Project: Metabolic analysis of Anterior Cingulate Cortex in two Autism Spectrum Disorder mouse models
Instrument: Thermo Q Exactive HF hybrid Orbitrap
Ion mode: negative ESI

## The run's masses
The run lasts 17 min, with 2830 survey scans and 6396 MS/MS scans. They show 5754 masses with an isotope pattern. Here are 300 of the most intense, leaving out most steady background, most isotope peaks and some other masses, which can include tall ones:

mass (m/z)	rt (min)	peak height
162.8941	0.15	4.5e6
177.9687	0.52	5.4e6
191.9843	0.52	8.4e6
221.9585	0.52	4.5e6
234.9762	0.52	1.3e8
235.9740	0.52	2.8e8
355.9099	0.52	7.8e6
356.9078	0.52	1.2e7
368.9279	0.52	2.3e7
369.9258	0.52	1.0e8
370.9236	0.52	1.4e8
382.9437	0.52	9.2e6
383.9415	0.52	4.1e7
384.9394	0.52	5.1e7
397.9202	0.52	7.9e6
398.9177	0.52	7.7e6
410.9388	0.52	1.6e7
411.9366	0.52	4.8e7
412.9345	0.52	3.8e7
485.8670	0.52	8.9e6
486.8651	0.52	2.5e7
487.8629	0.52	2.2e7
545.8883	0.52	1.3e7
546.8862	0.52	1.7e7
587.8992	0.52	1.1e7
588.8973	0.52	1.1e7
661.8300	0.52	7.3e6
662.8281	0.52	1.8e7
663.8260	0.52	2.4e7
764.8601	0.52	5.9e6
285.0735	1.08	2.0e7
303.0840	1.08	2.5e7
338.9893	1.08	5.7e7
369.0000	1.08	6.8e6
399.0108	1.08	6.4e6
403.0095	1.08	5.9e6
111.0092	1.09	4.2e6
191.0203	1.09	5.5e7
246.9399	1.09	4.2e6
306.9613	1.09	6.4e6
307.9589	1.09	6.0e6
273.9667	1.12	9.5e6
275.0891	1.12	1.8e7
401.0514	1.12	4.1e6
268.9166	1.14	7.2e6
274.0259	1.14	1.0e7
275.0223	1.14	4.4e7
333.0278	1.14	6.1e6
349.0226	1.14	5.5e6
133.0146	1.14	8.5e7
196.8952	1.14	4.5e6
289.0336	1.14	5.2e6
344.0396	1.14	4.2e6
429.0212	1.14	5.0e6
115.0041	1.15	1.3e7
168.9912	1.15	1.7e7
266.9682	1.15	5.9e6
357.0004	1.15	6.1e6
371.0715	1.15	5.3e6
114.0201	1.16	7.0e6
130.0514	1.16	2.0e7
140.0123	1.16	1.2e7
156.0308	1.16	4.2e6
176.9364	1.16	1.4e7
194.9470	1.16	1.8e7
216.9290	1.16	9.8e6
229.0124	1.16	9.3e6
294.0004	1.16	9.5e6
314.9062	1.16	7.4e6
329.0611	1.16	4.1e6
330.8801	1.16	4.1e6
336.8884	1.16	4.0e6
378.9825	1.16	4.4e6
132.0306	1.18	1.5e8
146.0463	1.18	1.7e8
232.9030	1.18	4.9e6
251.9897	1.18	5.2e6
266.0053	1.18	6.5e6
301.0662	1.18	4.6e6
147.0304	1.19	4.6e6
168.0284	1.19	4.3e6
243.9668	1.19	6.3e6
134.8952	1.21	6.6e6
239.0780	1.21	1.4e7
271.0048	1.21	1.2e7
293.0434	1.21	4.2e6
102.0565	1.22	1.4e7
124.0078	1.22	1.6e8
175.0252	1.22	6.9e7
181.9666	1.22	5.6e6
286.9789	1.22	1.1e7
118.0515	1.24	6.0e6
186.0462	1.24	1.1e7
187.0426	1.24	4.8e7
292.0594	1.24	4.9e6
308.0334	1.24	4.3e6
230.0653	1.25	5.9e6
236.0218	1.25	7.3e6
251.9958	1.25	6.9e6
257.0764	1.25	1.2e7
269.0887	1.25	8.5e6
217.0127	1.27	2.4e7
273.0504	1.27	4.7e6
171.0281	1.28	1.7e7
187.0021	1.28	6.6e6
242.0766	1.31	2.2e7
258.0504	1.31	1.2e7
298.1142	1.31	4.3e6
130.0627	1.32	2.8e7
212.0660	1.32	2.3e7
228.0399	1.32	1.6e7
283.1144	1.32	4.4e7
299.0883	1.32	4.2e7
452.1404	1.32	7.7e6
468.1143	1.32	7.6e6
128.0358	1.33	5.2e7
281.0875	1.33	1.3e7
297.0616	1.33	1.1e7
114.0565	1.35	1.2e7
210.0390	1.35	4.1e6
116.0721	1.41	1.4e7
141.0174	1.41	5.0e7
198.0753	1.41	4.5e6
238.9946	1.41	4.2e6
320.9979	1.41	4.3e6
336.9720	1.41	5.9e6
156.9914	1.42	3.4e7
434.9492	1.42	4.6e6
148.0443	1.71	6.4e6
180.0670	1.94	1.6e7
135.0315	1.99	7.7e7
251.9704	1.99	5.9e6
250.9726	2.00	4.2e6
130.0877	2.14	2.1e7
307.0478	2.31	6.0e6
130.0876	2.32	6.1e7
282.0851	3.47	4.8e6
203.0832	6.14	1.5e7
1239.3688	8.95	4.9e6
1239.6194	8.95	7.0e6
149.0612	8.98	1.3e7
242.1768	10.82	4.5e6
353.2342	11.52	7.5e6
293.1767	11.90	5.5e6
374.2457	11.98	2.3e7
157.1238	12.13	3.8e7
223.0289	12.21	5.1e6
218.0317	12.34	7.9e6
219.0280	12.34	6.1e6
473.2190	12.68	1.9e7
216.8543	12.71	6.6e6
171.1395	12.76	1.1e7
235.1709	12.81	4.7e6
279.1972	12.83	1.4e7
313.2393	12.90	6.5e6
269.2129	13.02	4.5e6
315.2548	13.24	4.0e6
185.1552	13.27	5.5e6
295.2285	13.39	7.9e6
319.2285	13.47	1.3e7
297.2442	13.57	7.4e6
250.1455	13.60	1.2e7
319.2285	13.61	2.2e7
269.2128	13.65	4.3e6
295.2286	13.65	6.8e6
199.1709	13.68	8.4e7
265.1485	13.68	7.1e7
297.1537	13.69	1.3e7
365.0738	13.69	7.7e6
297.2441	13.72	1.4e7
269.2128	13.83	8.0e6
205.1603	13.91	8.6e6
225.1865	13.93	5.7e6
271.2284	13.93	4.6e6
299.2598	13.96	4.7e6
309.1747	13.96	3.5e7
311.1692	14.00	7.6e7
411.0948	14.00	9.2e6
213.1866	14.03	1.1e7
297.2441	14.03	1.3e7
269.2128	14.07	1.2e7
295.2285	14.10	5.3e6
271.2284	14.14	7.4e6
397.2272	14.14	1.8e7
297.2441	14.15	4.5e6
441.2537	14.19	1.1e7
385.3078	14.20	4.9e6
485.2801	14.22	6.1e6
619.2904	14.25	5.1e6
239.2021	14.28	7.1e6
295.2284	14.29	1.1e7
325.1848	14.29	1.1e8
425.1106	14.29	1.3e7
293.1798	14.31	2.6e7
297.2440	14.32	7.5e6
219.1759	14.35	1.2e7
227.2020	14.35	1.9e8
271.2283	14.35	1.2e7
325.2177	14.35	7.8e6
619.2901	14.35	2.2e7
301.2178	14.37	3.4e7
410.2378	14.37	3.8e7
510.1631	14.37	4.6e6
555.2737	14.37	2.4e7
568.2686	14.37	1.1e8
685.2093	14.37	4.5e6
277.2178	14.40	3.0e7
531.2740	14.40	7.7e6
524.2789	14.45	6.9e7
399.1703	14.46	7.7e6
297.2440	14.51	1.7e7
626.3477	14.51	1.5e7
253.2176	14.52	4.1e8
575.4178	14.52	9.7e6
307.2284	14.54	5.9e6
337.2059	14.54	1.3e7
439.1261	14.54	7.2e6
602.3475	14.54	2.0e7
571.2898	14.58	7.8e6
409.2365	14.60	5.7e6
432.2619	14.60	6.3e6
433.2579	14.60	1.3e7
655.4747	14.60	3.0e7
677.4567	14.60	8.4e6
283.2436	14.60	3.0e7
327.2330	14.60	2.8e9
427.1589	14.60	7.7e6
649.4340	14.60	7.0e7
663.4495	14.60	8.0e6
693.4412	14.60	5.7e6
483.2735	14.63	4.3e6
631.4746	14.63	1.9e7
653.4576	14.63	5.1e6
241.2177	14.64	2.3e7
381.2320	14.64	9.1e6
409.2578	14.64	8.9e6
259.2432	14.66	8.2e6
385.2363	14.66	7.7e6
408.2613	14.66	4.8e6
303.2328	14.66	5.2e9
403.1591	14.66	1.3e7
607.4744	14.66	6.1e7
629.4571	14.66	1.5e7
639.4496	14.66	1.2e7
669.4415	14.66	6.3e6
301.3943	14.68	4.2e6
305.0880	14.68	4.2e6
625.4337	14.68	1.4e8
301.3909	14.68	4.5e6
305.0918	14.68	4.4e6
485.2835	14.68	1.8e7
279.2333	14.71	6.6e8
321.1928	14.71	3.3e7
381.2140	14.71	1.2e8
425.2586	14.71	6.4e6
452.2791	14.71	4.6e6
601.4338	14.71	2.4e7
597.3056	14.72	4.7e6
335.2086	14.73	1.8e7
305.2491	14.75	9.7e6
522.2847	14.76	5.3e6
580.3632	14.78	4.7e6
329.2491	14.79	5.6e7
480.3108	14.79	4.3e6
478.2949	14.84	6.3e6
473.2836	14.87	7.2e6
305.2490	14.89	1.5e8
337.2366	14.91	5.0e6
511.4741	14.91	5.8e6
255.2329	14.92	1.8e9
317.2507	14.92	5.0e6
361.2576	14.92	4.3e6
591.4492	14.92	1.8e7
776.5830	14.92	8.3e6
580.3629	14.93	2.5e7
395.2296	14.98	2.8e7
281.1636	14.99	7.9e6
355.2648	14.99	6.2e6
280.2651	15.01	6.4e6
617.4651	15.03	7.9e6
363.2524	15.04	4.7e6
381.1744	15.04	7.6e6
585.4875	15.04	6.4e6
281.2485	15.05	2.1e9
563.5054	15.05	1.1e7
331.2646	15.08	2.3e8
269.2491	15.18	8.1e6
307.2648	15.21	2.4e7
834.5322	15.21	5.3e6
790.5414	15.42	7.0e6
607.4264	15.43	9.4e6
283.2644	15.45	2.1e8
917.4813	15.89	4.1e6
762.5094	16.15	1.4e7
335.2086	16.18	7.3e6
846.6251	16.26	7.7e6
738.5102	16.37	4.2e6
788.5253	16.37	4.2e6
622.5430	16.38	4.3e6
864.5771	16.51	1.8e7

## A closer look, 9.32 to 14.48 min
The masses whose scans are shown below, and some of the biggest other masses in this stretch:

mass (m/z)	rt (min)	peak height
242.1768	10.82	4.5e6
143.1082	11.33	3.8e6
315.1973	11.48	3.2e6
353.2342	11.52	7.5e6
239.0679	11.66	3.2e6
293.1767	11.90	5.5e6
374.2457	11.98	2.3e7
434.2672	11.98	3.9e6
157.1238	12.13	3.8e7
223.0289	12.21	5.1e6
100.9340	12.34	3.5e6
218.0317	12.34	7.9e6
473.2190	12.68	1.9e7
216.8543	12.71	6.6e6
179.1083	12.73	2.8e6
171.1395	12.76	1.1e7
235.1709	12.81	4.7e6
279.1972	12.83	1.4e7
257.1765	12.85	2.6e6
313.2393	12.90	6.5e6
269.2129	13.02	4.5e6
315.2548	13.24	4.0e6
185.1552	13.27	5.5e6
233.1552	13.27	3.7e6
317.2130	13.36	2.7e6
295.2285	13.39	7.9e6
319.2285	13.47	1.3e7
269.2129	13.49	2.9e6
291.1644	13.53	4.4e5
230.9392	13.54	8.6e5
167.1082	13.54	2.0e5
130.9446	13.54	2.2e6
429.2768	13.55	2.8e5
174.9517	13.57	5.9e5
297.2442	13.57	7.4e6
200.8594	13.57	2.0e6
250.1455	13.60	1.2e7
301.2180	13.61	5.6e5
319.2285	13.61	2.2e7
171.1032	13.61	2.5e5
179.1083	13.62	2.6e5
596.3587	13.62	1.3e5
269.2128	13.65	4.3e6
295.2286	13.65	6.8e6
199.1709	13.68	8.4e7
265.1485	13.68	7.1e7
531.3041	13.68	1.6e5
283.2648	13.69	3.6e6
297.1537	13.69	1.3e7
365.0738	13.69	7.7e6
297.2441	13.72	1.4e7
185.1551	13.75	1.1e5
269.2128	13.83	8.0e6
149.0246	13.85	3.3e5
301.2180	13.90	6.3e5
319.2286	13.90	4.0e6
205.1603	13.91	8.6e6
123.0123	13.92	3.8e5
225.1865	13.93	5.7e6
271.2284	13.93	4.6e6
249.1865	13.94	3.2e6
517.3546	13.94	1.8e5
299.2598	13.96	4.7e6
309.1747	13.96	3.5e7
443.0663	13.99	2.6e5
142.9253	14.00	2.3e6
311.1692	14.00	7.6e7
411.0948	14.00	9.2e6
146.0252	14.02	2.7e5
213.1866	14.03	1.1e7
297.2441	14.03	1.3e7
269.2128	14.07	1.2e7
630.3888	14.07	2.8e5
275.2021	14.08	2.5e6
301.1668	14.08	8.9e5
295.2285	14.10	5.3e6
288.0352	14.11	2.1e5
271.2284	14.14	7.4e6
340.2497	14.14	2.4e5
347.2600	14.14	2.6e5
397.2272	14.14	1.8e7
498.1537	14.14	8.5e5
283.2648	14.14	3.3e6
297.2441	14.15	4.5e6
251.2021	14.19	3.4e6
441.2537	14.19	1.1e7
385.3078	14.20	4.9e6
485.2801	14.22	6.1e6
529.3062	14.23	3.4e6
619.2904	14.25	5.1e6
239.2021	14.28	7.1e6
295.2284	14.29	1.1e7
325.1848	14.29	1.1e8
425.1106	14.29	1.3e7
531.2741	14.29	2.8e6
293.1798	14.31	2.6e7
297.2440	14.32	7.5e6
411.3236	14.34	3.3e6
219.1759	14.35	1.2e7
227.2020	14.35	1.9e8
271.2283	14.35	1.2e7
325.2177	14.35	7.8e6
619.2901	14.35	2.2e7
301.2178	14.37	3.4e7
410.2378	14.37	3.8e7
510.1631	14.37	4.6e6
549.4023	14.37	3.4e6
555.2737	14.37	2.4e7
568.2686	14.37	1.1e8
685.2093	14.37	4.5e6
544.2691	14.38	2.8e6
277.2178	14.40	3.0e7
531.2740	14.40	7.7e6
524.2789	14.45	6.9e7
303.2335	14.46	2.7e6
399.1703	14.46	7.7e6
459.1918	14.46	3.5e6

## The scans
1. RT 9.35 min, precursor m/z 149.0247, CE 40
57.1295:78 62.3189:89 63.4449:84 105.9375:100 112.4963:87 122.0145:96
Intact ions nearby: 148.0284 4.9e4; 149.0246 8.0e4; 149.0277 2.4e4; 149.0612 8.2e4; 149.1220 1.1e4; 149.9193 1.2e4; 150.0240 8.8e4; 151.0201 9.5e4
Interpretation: Tentative composition C8H5O3-. A better scan would help confirm this. Some main peaks are unassigned, so the spectrum may be mixed. The spectrum may be mixed.

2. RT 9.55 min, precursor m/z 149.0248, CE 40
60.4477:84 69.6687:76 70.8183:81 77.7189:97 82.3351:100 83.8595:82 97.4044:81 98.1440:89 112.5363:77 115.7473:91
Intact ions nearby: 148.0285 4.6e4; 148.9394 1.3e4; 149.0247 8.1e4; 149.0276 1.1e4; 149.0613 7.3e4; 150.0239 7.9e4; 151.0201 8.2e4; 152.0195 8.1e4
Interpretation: Tentative composition C8H5O3-. A better scan would help confirm this. Some main peaks are unassigned, so the spectrum may be mixed. The spectrum may be mixed.

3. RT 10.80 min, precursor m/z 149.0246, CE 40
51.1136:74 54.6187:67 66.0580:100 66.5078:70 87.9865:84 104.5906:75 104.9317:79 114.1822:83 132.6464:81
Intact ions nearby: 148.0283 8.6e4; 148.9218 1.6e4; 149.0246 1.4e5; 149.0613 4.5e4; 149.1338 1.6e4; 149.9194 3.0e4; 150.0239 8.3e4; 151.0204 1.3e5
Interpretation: Tentative composition C8H5O3-. Some main peaks are unassigned, so the spectrum may be mixed.

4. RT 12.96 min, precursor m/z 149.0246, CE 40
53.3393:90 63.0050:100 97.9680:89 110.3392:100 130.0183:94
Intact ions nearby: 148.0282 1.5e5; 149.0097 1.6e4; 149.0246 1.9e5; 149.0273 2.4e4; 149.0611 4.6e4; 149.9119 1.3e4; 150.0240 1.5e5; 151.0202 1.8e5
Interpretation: Tentative composition C8H5O3-. Some main peaks are unassigned, so the spectrum may be mixed.

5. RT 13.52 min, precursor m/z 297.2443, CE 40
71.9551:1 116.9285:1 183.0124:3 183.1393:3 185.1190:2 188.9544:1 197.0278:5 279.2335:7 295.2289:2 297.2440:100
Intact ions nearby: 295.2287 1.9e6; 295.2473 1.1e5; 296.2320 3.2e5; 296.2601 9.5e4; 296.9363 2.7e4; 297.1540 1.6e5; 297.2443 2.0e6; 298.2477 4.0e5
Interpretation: Composition C18H33O3-; not identified further. A better scan would help confirm this.

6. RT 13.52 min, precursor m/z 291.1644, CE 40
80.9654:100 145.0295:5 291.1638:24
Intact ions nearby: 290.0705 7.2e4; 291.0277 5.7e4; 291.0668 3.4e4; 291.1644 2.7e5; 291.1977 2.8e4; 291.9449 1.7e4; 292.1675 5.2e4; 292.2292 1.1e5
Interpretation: Composition C14H27O4S-; not identified further.
Peaks:
  80.9654 HO3S-
  291.1638 C14H27O4S- (precursor)

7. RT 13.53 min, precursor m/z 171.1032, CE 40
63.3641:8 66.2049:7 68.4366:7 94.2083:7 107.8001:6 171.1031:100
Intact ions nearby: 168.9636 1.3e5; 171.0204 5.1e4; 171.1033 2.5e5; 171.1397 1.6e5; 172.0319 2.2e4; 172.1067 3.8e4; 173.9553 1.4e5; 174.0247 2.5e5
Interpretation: Composition C9H15O3-; not identified further. A better scan would help confirm this.

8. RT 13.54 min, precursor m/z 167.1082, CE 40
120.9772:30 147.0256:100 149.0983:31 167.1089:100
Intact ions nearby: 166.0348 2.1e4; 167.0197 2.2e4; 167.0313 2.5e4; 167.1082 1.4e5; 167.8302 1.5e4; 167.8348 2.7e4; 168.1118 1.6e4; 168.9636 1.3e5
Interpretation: C10H15O2-; most likely C10H16O2 as [M-H]-. No structure assigned.

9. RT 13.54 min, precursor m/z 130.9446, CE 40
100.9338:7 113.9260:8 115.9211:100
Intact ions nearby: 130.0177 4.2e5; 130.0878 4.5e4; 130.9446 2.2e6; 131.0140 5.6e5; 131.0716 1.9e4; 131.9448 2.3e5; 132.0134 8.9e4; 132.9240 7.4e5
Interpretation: Likely inorganic or metal-containing ion.

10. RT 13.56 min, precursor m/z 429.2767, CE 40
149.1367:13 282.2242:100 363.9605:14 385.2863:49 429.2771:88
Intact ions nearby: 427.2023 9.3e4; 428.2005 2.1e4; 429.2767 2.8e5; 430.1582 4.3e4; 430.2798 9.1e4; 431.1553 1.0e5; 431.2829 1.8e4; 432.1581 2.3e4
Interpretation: Tentative composition C25H37N2O4-.
Chance of each structure for C25H38N2O4 [M-H]-:
  Cc1c(CC(=O)O)c(C)c2ccn(CCCCCCCCO)c2c1NC(=O)C(C)(C)C (in silico) 6%
  CCCCCCCCn1ccc2c(C)c(CC(=O)O)c(C)c(NC(=O)C(C)(C)CO)c21 (in silico) 4%
  none of these 90%
Peaks:
  282.2242 C20H28N-
  385.2863 C24H37N2O2- (CO2 lost)
  429.2771 C25H37N2O4- (precursor)

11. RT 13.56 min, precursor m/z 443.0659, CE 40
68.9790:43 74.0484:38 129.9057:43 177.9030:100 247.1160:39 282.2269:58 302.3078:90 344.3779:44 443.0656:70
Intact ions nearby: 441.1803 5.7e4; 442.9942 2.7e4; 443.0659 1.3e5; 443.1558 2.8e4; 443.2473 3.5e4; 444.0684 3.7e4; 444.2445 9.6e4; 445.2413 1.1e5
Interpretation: Likely inorganic or metal-containing ion. A better scan would help confirm this.

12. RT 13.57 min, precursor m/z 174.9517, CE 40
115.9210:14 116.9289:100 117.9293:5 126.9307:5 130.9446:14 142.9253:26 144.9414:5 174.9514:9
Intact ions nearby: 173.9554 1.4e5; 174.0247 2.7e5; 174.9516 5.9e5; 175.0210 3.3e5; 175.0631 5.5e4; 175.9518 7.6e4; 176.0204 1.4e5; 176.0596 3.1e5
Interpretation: Likely inorganic or metal-containing ion.

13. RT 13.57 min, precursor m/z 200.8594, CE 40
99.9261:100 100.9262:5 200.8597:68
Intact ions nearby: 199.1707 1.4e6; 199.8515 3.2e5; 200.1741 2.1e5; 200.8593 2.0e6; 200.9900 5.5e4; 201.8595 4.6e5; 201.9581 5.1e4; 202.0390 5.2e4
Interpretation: Likely inorganic or metal-containing ion.

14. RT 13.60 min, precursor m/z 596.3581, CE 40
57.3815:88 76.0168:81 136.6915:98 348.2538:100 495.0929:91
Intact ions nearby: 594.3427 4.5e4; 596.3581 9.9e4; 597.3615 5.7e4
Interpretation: Tentative composition C28H55NO10P-. Some main peaks are unassigned, so the spectrum may be mixed.

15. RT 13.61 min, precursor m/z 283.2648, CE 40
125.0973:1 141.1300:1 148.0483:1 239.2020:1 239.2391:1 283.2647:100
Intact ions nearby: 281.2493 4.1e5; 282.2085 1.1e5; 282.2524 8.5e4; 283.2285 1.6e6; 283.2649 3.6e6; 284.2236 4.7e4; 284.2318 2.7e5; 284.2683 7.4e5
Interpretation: Composition C18H35O2-; not identified further. Class: Fatty Acyls. May be an in-source fragment.
Peaks:
  125.0973 C8H13O-
  239.2020 C15H27O2- (C3H8 lost)
  239.2391 C16H31O- (C2H4O lost)
  283.2647 C18H35O2- (precursor)

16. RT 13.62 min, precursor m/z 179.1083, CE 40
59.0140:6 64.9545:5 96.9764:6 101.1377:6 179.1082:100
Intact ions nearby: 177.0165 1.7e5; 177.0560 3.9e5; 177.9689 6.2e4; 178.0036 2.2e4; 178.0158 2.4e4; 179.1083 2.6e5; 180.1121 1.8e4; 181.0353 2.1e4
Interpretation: Tentative composition C11H15O2-.

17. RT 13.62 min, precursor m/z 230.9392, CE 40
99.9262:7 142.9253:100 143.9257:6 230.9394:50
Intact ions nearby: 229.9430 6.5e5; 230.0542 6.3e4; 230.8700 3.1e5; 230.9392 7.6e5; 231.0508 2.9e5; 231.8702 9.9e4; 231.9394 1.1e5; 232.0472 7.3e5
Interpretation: Likely inorganic or metal-containing ion.

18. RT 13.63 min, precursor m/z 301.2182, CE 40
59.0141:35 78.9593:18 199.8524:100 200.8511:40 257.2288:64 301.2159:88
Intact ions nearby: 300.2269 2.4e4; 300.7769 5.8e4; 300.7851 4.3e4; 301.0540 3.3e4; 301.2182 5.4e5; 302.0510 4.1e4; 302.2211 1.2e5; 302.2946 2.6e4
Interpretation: Losses from the precursor: CO2 to 257.2288. No confident formula. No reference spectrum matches.

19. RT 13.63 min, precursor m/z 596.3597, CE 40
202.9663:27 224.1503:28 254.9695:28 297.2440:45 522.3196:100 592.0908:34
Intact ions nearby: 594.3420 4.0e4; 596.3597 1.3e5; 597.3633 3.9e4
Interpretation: Tentative composition C28H55NO10P-. A better scan would help confirm this.

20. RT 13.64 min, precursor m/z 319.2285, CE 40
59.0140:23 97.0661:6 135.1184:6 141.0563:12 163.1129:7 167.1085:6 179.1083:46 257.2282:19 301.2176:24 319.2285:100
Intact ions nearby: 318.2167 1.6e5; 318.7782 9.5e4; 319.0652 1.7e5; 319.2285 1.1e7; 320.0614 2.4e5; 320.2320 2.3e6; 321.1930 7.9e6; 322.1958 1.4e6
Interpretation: Tentative: FA 20:4;O (C20H32O3, [M-H]-). The places of the oxygens and of any double bond are not determined. Class: fatty acid.
Peaks:
  59.0140 C2H3O2-
  135.1184 C10H15-
  163.1129 C11H15O-
  179.1083 C11H15O2-
  257.2282 C19H29- (CH2O3 lost)
  301.2176 C20H29O2- (H2O lost)
  319.2285 C20H31O3- (precursor)

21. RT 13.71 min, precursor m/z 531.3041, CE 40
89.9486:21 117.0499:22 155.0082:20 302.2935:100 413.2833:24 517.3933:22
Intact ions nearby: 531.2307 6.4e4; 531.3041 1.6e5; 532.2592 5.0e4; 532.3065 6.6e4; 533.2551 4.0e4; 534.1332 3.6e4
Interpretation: Composition C24H51O8S2-; not identified further. Another ion of the same compound would help confirm this. Some main peaks are unassigned, so the spectrum may be mixed.

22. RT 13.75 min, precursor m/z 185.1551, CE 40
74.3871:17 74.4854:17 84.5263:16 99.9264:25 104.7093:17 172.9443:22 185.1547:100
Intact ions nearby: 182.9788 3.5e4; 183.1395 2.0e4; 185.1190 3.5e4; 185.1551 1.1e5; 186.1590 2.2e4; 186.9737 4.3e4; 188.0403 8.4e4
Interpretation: Tentative composition C11H21O2-. Some main peaks are unassigned, so the spectrum may be mixed.

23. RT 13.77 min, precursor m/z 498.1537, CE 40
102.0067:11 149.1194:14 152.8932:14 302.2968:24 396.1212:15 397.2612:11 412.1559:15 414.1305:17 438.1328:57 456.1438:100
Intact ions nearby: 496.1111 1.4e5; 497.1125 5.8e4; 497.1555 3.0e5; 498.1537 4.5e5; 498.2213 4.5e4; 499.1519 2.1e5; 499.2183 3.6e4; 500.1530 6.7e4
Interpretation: Losses from the precursor: C2H2O to 456.1438, C2H4O2 to 438.1328. No confident formula. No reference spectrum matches.

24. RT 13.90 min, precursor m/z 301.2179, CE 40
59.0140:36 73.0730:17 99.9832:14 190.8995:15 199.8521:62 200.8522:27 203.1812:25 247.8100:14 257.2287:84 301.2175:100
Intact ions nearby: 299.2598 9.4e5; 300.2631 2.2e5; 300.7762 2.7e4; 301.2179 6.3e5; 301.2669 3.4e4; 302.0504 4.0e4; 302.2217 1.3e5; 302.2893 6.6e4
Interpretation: Tentatively the lipid FA 20:5 (C20H30O2, [M-H]-).

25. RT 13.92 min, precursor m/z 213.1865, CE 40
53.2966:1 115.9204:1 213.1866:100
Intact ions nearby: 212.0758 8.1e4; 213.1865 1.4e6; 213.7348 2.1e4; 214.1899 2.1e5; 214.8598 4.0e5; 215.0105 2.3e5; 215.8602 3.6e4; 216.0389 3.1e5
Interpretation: Tentative composition C13H25O2-. A better scan would help confirm this.

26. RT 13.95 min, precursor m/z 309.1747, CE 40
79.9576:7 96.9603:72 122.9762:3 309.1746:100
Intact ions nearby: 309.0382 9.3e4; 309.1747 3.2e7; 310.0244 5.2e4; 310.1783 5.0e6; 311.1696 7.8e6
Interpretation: [M-H]- of C14H30O5S; probably C12-ae1s (tentative), CCCCCCCCCCCCOCCOS(=O)(=O)O or a near isomer. Class: Organic sulfuric acids and derivatives.
Peaks:
  96.9603 HO4S-
  122.9762 C2H3O4S-
  309.1746 C14H29O5S- (precursor)

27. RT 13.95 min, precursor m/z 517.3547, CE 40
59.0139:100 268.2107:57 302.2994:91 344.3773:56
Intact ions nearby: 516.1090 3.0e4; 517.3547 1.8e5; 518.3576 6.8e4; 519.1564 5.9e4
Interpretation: Tentative composition C31H49O6-.
Chance of each structure for C30H48O4 [M+HCOO]-:
  CC(=O)OC1CCC2(C)C3CCC4(C)C(CCC4C(C)C=CC(C)C(C)C)C3=CC(O)C2(O)C1 6%
  CC(=O)OC1CCC2(C)C3CCC4(C)C(C(C)C=CC(C)C(C)C)CCC4C3(O)C=CC2(O)C1 5%
  none of these 89%
Peaks:
  59.0139 C2H3O2-
  302.2994 C22H38-•

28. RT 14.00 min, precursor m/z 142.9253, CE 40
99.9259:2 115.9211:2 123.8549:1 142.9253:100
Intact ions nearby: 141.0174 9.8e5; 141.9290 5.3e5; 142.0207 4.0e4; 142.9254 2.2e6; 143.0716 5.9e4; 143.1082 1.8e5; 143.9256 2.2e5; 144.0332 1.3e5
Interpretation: Tentative composition C3BrN2-. A better scan would help confirm this.

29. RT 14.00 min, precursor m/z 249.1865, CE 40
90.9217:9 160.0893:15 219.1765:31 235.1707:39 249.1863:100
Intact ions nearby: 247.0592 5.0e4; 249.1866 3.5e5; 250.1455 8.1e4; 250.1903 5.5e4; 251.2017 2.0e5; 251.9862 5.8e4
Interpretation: C16H25O2-; most likely C16H26O2 as [M-H]-. No structure assigned. Class: Benzene and substituted derivatives.
Chance of each structure for C16H26O2 [M-H]-:
  2,6-ditert-butyl-4-(methoxymethyl)phenol, COCc1cc(C(C)(C)C)c(O)c(C(C)(C)C)c1 24%
  4-(methoxymethyl)-2,6-bis(2-methylpropyl)phenol, COCc1cc(CC(C)C)c(O)c(CC(C)C)c1 6%
  Cc1cc(C(C)(C)CC(C)(C)C)cc(CO)c1O 6%
  2,6-di(butan-2-yl)-4-(methoxymethyl)phenol, CCC(C)c1cc(COC)cc(C(C)CC)c1O 4%
  none of these 60%
Peaks:
  160.0893 C11H12O-•
  219.1765 C15H23O- (CH2O lost)
  235.1707 C15H23O2- (CH2 lost)
  249.1863 C16H25O2- (precursor)

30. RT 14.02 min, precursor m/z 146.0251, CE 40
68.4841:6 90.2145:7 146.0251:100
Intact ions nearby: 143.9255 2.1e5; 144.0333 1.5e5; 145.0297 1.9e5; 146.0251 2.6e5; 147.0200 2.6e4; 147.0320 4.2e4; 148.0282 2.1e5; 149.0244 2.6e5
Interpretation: Tentative composition C8H4NO2-. A better scan would help confirm this.

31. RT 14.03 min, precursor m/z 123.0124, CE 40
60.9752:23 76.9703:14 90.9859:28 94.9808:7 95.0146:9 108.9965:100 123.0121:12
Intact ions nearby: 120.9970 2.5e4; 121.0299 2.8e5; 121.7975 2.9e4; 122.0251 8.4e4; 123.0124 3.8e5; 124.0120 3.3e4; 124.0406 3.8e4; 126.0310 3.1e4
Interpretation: Tentative composition C3H7O3S-.
Peaks:
  60.9752 CHOS- (C2H6O2 lost)
  76.9703 CHO2S- (C2H6O lost)
  90.9859 C2H3O2S- (CH4O lost)
  94.9808 CH3O3S- (C2H4 lost)
  108.9965 C2H5O3S- (CH2 lost)
  123.0121 C3H7O3S- (precursor)

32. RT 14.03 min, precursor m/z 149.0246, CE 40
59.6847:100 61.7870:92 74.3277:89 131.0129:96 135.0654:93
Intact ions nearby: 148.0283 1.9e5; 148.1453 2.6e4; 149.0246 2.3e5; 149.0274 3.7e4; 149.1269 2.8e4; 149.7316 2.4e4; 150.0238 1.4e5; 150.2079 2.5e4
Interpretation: Tentative composition C8H5O3-. A better scan would help confirm this. Some main peaks are unassigned, so the spectrum may be mixed.

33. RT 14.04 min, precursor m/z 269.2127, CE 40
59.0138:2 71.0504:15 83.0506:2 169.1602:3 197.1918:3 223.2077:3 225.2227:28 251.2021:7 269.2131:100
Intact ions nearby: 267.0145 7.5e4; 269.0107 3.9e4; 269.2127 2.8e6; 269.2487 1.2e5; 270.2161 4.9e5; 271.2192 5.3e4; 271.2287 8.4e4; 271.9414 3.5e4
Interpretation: Composition C16H29O3-; not identified further. Class: Fatty Acyls.
Peaks:
  59.0138 C2H3O2-
  71.0504 C4H7O-
  83.0506 C5H7O-
  169.1602 C11H21O-
  197.1918 C13H25O- (C3H4O2 lost)
  223.2077 C15H27O- (CH2O2 lost)
  225.2227 C15H29O- (CO2 lost)
  251.2021 C16H27O2- (H2O lost)
  269.2131 C16H29O3- (precursor)

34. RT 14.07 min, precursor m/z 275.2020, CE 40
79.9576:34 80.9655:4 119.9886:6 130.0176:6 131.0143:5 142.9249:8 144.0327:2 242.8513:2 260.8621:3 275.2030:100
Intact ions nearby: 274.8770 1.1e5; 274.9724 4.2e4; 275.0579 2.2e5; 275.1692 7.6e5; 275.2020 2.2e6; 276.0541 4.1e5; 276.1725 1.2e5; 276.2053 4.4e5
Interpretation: Tentative composition C18H27O2-. Another ion of the same compound would help confirm this.

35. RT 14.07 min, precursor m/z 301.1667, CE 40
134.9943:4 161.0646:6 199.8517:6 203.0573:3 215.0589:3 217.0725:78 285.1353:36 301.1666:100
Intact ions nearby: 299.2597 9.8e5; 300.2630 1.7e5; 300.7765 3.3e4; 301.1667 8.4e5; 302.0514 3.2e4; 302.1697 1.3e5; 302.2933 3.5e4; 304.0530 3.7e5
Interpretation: Ranked ion formulas (unconfirmed): C15H25O6-, score 0.88. The first would be C15H26O6 as [M-H]-. Assuming C15H25O6-: fragments: 285.1353 C14H21O6-, 217.0725 C9H13O6-, 203.0573 C8H11O6-, 134.9943 C3H3O6-. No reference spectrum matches.

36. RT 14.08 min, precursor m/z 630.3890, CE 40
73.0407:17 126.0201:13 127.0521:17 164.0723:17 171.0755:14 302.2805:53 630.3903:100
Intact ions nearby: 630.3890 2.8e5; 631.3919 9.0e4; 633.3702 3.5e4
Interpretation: No confident formula. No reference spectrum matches.

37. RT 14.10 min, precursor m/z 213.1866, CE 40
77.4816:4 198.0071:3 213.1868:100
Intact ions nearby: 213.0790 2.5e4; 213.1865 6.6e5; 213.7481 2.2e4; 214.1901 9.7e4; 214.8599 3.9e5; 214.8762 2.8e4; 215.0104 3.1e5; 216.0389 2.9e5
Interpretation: Composition C13H25O2-; not identified further. A better scan would help confirm this.

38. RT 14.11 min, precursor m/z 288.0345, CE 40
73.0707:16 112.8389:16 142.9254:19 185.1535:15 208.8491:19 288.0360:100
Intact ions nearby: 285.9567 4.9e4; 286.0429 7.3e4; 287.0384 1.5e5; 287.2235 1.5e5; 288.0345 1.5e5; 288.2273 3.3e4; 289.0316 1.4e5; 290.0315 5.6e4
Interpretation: Likely inorganic or metal-containing ion.

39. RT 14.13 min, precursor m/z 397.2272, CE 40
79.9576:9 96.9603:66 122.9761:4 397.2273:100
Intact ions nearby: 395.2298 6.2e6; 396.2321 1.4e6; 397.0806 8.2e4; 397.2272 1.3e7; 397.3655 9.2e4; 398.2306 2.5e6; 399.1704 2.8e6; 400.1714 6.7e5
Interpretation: Tentatively 2-[2-(2-dodecoxyethoxy)ethoxy]ethyl hydrogen sulfate, CCCCCCCCCCCCOCCOCCOCCOS(=O)(=O)O or a related isomer (C18H38O7S, [M-H]-). Class: Organic sulfuric acids and derivatives.
Peaks:
  96.9603 HO4S-
  122.9761 C2H3O4S-
  397.2273 C18H37O7S- (precursor)

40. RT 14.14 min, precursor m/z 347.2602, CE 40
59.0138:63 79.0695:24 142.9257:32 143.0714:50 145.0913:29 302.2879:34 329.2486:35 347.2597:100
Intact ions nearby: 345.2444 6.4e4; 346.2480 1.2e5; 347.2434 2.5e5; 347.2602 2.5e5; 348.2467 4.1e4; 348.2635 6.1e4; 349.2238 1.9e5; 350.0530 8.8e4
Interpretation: Composition C22H35O3-; not identified further.
Chance of each structure for C22H36O3 [M-H]-:
  CCCCCC(O)C=CC1CC2CC(C2)C1CC=CCCCC(=O)O 22%
  none of these 78%
Peaks:
  59.0138 C2H3O2-
  143.0714 C7H11O3-
  329.2486 C22H33O2- (H2O lost)
  347.2597 C22H35O3- (precursor)

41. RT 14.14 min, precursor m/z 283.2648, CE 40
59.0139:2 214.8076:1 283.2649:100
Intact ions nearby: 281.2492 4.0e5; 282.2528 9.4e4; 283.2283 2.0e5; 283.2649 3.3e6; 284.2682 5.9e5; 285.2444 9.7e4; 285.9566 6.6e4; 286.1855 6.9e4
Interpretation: C18H35O2-; most likely C18H36O2 as [M-H]-. No structure assigned. A better scan would help confirm this.
Chance of each structure for C18H36O2 [M-H]-:
  Palmityl acetate, CCCCCCCCCCCCCCCCOC(C)=O 28%
  13-methylpentadecyl acetate, CCC(C)CCCCCCCCCCCCOC(C)=O 3%
  none of these 69%
Peaks:
  59.0139 C2H3O2-
  283.2649 C18H35O2- (precursor)

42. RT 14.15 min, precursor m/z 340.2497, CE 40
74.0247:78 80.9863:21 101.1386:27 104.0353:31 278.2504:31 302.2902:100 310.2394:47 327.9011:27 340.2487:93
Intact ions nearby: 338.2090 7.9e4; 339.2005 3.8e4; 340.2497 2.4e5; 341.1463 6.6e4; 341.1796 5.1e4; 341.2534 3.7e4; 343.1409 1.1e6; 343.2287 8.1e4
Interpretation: C19H34NO4-; most likely C19H35NO4 as [M-H]-. No structure assigned. A better scan would help confirm this.
Peaks:
  74.0247 C2H4NO2-
  104.0353 C3H6NO3-
  278.2504 C18H32NO- (CH2O3 lost)
  310.2394 C18H32NO3- (CH2O lost)
  340.2487 C19H34NO4- (precursor)

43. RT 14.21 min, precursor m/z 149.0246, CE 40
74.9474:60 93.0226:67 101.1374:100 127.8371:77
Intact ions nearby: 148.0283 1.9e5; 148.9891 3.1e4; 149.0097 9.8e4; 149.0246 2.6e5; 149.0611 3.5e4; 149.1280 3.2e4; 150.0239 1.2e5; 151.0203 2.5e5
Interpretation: Tentative composition C8H5O3-. Some main peaks are unassigned, so the spectrum may be mixed.

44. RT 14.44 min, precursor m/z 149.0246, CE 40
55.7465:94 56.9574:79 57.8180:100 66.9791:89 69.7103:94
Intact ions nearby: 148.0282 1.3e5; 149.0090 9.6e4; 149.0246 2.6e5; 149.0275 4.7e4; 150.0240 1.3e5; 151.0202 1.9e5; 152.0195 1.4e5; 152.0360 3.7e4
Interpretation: Tentative composition C8H5O3-. A better scan would help confirm this. Some main peaks are unassigned, so the spectrum may be mixed.

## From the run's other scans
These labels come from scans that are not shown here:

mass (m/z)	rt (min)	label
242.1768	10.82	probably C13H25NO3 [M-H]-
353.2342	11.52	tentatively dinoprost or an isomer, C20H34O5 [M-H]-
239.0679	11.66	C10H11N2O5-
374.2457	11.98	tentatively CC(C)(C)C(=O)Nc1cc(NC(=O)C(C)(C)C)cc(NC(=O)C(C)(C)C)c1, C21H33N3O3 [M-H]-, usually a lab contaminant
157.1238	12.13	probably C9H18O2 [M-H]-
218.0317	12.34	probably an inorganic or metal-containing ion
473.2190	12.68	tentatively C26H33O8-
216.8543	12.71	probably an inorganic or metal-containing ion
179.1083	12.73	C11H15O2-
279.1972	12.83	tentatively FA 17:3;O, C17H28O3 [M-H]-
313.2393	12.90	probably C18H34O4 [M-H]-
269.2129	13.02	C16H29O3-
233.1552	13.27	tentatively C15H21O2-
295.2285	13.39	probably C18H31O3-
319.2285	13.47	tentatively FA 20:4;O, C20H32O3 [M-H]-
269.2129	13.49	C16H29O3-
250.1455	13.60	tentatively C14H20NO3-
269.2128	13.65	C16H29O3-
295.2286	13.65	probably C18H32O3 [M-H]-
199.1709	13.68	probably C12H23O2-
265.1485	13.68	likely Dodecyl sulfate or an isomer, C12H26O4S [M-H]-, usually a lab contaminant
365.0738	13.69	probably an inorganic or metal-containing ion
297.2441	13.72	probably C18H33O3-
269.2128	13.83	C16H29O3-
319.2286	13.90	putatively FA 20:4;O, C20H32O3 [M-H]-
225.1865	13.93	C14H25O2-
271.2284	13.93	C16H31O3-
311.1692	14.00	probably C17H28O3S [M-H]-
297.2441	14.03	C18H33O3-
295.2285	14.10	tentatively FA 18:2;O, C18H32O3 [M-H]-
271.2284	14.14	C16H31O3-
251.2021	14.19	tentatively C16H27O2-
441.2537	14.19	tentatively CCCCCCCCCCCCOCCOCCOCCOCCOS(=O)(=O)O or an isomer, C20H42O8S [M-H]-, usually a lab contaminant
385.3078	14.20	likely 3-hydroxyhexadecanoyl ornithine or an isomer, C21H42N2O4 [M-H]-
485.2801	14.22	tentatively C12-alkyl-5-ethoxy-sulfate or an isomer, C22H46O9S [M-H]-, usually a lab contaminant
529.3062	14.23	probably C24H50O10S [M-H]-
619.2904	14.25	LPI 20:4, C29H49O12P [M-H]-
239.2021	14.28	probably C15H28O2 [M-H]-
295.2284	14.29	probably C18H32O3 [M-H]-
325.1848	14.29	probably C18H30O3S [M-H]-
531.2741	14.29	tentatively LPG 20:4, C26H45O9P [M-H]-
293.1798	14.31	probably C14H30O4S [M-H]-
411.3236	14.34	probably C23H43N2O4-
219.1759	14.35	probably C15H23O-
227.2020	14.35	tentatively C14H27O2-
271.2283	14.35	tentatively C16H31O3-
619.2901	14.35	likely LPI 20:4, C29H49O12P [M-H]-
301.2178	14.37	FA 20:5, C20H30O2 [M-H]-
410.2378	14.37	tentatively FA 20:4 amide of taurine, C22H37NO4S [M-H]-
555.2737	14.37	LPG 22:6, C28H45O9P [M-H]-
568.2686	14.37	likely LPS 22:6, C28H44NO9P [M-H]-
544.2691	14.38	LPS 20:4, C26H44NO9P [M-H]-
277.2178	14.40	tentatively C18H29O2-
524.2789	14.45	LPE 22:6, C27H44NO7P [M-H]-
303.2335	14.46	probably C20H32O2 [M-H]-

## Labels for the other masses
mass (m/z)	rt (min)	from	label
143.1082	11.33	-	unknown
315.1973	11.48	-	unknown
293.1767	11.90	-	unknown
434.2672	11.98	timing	probably [M+CH3COO]- of the molecule that gives 374.2457 (C21H33N3O3), usually a lab contaminant
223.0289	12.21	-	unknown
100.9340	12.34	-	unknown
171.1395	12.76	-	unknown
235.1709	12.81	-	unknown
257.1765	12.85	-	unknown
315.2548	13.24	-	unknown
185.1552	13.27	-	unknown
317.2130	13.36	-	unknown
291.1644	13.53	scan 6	C14H27O4S-
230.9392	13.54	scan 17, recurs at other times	probably an inorganic or metal-containing ion (perhaps background, or a peak's tail)
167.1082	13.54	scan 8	probably C10H16O2 [M-H]-
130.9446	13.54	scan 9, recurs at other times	probably an inorganic or metal-containing ion (perhaps background, or a peak's tail)
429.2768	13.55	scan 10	tentatively C25H37N2O4-
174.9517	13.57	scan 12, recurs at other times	probably an inorganic or metal-containing ion (perhaps background, or a peak's tail)
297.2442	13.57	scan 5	probably C18H33O3-
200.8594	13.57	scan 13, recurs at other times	probably an inorganic or metal-containing ion (perhaps background, or a peak's tail)
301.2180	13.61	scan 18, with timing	probably [M-H-H2O]- of the molecule that gives 319.2285 (tentatively FA 20:4;O or an isomer)
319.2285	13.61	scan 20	tentatively FA 20:4;O or an isomer, C20H32O3 [M-H]-
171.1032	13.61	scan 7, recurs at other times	probably C9H15O3- (perhaps background, or a peak's tail)
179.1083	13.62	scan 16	tentatively C11H15O2-
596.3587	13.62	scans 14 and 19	tentatively C28H55NO10P- (the spectrum may be mixed)
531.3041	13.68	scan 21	probably C24H51O8S2- (the spectrum may be mixed)
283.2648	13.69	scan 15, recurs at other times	C18H35O2- (perhaps background, or a peak's tail)
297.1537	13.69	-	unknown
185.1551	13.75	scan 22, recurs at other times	tentatively C11H21O2- (the spectrum may be mixed) (perhaps background, or a peak's tail)
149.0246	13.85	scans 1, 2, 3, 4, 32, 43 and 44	tentatively C8H5O3- (the spectrum may be mixed)
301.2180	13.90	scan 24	tentatively FA 20:5, C20H30O2 [M-H]-
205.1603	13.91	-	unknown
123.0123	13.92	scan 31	tentatively C3H7O3S-
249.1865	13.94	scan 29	probably C16H26O2 [M-H]-
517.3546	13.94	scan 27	tentatively C31H49O6-
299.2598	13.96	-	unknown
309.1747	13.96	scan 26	likely C12-ae1s (tentative) or an isomer, C14H30O5S [M-H]-, usually a lab contaminant
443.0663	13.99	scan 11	probably an inorganic or metal-containing ion
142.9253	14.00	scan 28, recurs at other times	tentatively C3BrN2- (perhaps background, or a peak's tail)
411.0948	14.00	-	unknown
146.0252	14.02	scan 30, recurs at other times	tentatively C8H4NO2- (perhaps background, or a peak's tail)
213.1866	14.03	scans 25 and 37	tentatively C13H25O2-
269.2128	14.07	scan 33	C16H29O3-
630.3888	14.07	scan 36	unknown
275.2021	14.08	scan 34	tentatively C18H27O2-
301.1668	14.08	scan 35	unknown
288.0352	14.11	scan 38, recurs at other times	probably an inorganic or metal-containing ion (perhaps background, or a peak's tail)
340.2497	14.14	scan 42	probably C19H35NO4 [M-H]-
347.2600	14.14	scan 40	C22H35O3-
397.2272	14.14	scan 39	tentatively 2-[2-(2-dodecoxyethoxy)ethoxy]ethyl hydrogen sulfate or an isomer, C18H38O7S [M-H]-, usually a lab contaminant
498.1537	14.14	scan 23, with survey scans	probably an isotope peak of 497.1540
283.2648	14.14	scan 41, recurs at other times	probably C18H36O2 [M-H]- (perhaps background, or a peak's tail)
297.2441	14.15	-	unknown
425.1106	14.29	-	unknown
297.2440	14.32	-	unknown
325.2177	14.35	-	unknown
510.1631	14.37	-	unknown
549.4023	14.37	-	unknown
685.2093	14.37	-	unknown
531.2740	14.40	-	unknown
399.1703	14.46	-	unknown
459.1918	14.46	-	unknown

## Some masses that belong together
- At 11.98 min, 2 masses probably come from one molecule, tentatively CC(C)(C)C(=O)Nc1cc(NC(=O)C(C)(C)C)cc(NC(=O)C(C)(C)C)c1 (C21H33N3O3), usually a lab contaminant: 374.2457 [M-H]- and 434.2672 [M+CH3COO]-.
- At 13.61 min, 2 masses probably come from one molecule, tentatively FA 20:4;O or an isomer (C20H32O3): 319.2285 [M-H]- and 301.2180 [M-H-H2O]-.